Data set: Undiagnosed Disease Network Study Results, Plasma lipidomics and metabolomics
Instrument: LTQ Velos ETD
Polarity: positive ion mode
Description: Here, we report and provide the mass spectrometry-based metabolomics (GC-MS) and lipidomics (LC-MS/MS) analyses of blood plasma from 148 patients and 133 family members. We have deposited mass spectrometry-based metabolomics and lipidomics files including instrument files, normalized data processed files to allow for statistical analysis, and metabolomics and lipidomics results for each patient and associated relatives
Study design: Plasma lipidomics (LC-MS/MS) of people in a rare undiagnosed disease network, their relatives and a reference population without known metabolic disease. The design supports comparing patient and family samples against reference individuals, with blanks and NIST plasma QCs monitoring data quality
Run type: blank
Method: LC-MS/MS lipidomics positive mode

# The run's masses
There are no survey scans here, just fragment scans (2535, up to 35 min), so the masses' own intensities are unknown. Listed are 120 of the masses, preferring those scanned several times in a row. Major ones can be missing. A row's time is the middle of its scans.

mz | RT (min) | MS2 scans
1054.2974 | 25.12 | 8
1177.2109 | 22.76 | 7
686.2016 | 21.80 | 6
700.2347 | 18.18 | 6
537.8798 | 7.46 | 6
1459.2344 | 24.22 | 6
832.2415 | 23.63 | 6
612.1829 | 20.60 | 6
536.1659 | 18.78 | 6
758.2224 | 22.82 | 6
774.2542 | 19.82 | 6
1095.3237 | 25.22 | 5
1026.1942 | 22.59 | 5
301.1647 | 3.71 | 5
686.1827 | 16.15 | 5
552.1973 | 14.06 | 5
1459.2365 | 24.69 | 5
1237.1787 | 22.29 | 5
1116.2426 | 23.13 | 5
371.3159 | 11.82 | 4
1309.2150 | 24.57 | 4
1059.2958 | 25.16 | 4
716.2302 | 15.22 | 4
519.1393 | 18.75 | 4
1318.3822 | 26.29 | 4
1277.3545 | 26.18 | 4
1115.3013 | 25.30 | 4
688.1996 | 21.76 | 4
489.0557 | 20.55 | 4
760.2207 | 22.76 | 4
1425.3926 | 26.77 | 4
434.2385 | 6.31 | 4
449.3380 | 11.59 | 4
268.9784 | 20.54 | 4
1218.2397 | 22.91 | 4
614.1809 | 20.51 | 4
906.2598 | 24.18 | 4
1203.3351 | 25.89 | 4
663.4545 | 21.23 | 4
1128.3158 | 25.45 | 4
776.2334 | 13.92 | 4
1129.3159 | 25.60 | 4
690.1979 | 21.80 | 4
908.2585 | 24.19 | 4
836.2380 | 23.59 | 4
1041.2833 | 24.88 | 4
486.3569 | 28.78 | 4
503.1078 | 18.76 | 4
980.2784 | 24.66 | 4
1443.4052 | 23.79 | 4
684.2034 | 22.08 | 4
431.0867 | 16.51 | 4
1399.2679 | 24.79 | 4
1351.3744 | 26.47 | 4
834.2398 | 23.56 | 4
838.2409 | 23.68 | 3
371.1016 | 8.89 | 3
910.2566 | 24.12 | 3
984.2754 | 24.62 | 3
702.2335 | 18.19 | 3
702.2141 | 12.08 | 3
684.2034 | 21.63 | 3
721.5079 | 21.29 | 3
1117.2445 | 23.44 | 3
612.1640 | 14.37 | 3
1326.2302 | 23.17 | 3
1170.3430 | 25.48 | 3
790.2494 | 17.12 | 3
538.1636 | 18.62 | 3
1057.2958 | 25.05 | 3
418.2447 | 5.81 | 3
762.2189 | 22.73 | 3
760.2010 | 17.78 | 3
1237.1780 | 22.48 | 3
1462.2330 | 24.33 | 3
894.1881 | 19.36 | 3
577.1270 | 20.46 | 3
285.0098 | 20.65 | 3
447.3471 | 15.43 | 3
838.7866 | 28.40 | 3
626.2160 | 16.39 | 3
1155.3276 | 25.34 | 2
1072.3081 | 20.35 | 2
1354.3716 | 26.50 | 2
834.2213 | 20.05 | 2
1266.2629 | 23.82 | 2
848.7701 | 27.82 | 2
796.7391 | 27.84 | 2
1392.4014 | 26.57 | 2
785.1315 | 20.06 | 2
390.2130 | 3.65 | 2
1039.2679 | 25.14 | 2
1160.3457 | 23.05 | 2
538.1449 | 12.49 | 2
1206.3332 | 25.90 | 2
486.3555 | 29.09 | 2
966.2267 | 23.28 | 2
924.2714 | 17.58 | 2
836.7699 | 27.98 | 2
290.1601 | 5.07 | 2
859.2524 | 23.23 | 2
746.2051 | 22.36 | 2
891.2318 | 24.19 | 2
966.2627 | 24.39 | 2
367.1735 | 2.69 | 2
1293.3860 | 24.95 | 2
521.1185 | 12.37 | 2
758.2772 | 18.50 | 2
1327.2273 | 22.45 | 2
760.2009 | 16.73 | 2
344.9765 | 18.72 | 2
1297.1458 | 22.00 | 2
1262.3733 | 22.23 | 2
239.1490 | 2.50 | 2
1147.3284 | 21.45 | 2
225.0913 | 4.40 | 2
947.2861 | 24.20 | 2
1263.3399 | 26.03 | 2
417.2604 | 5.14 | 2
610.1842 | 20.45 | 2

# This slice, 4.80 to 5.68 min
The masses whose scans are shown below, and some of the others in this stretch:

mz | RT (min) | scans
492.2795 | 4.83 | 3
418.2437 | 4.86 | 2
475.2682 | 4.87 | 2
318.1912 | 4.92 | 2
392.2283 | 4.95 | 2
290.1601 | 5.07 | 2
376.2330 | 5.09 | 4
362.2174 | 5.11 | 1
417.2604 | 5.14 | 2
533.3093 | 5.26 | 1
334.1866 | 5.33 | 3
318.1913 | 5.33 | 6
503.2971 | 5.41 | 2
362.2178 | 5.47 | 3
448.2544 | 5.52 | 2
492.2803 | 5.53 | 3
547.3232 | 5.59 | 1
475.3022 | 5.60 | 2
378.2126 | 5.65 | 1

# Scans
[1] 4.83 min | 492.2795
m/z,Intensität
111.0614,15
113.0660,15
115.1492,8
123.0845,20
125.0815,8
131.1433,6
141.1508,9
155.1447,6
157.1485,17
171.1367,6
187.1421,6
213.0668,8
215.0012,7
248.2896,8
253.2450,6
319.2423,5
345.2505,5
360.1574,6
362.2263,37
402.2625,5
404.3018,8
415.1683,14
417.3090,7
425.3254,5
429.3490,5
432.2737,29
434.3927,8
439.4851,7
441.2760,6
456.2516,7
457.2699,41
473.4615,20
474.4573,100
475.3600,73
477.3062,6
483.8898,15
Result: Composition C23H42NO10+; not identified further. A better scan would help confirm this.

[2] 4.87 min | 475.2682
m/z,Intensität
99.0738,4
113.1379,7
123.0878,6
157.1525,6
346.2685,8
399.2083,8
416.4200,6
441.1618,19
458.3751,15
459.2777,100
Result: Ion formula probably C25H40NaO7+. A better scan would help confirm this. Much of the strong signal is not assigned to this ion.

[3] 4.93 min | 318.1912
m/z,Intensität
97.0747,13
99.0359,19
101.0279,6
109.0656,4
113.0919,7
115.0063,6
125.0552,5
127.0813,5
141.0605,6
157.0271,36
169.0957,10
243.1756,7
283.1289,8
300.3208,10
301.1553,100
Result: Composition C15H28NO6+; not identified further. A better scan would help confirm this. Much of the strong signal is not assigned to this ion.

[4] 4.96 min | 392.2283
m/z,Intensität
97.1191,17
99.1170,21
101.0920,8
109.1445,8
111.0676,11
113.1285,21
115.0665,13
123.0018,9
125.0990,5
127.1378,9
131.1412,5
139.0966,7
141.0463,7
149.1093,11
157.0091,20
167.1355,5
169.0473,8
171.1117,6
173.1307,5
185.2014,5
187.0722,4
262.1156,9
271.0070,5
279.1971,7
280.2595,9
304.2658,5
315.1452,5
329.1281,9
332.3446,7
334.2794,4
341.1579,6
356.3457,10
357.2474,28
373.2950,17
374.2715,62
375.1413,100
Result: Ion formula probably C18H34NO8+. A better scan would help confirm this.

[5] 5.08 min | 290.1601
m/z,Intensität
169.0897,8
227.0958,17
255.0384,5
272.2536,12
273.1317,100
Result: Composition C13H24NO6+; not identified further. A better scan would help confirm this.

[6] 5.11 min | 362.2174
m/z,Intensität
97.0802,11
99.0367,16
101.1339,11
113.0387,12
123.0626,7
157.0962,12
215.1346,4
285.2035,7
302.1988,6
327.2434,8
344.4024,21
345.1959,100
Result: Composition C17H32NO7+; not identified further. A better scan would help confirm this.

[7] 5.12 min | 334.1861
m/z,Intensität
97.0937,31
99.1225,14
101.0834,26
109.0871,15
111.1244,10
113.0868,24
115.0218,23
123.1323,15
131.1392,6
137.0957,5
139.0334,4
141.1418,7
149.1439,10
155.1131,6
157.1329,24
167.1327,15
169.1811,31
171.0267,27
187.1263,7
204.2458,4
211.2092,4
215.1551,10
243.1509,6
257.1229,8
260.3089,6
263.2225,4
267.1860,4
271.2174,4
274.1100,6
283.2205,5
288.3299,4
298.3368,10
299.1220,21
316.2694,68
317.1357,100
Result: Composition C15H28NO7+; not identified further. A better scan would help confirm this. Much of the strong signal is not assigned to this ion.

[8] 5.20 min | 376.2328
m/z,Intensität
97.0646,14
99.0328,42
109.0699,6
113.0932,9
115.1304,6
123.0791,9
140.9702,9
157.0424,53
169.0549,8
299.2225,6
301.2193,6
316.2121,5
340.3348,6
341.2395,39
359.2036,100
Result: Ion formula probably C18H34NO7+. A better scan would help confirm this.

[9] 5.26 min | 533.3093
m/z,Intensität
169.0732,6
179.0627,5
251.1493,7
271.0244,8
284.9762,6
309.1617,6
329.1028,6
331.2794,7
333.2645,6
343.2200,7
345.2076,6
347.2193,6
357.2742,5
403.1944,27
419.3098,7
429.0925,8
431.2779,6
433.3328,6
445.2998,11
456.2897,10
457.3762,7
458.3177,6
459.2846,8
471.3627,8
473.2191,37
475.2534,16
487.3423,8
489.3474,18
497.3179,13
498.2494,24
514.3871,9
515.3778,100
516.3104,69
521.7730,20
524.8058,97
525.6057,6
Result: Ion formula probably C25H45N2O10+. This ion alone may not settle the call. Much of the strong signal is not assigned to this ion.

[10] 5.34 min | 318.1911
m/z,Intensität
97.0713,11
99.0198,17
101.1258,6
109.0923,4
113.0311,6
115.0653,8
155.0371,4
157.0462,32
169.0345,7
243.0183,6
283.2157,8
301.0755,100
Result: Composition C15H28NO6+; not identified further. A better scan would help confirm this. Much of the strong signal is not assigned to this ion.

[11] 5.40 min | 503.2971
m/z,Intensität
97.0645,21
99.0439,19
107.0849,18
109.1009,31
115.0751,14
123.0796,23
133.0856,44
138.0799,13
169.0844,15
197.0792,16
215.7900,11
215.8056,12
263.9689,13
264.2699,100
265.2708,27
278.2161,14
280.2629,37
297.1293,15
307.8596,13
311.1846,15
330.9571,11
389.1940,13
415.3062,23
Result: Small ions: 109.1009 C8H13+, 107.0849 C8H11+, 99.0439 C5H7O2+.

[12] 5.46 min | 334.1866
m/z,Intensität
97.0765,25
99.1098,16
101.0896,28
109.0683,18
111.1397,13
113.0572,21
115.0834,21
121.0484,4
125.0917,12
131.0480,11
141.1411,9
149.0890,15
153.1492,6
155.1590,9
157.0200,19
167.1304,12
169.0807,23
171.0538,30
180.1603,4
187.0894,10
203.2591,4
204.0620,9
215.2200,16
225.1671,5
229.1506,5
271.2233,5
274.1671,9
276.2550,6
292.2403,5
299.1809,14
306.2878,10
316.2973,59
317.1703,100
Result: Composition C15H28NO7+; not identified further. A better scan would help confirm this. Much of the strong signal is not assigned to this ion.

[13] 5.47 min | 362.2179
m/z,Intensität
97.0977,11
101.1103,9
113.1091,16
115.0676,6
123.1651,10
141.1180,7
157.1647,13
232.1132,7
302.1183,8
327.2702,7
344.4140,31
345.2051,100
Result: Composition C17H32NO7+; not identified further. A better scan would help confirm this. Much of the strong signal is not assigned to this ion.

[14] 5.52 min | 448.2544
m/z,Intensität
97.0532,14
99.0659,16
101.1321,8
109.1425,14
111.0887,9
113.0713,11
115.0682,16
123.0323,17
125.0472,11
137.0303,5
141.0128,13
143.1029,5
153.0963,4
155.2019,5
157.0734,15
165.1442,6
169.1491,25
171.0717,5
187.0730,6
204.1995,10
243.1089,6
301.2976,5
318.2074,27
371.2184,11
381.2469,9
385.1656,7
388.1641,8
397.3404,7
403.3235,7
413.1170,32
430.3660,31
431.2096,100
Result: Small ions: 113.0713 C5H9N2O+, 101.1321 C7H17+.

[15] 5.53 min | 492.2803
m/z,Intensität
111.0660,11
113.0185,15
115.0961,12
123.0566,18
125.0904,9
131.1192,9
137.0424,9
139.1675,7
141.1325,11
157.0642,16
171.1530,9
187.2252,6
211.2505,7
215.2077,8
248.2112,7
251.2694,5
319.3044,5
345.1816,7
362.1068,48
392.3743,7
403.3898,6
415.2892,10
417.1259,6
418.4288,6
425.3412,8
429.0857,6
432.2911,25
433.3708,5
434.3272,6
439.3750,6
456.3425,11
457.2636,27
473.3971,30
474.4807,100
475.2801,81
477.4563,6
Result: Composition C23H42NO10+; not identified further. A better scan would help confirm this.

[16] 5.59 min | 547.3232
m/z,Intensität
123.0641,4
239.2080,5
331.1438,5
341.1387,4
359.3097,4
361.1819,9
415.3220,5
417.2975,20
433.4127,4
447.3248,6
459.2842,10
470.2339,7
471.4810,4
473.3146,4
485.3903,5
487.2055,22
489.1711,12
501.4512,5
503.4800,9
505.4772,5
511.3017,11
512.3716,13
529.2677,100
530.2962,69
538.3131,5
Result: Precursor loses NH3 to 530.2962, 2 H2O to 511.3017.

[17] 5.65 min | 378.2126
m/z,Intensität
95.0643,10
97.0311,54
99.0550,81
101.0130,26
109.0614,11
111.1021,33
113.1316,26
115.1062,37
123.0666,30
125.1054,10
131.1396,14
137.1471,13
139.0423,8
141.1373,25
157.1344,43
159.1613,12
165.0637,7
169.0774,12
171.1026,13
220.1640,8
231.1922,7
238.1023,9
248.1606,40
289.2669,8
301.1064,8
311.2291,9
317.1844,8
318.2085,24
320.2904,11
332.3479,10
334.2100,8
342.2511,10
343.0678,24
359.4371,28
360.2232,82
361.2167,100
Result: Small ions: 123.0666 C5H7N4+, 99.0550 C4H7N2O+.

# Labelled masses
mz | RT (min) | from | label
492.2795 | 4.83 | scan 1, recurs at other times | probably C23H42NO10+ (perhaps background, or a peak's tail)
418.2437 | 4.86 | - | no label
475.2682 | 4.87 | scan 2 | tentatively C25H40NaO7+ (the spectrum may be mixed)
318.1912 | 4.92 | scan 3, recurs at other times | probably C15H28NO6+ (the spectrum may be mixed) (perhaps background, or a peak's tail)
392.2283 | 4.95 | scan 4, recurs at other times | tentatively C18H34NO8+ (perhaps background, or a peak's tail)
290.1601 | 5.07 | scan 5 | probably C13H24NO6+
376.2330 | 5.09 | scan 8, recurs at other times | tentatively C18H34NO7+ (perhaps background, or a peak's tail)
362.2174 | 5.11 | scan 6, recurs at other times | probably C17H32NO7+ (perhaps background, or a peak's tail)
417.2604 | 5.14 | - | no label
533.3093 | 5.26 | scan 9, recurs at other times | tentatively C25H45N2O10+ (the spectrum may be mixed) (perhaps background, or a peak's tail)
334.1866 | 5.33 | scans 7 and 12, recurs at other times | probably C15H28NO7+ (the spectrum may be mixed) (perhaps background, or a peak's tail)
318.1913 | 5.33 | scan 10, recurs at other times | probably C15H28NO6+ (the spectrum may be mixed) (perhaps background, or a peak's tail)
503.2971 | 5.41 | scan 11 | no label
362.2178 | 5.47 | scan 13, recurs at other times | probably C17H32NO7+ (the spectrum may be mixed) (perhaps background, or a peak's tail)
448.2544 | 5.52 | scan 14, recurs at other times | no label (perhaps background, or a peak's tail)
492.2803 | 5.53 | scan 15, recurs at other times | probably C23H42NO10+ (perhaps background, or a peak's tail)
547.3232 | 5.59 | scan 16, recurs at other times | no label (perhaps background, or a peak's tail)
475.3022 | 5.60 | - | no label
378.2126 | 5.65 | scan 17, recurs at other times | no label (perhaps background, or a peak's tail)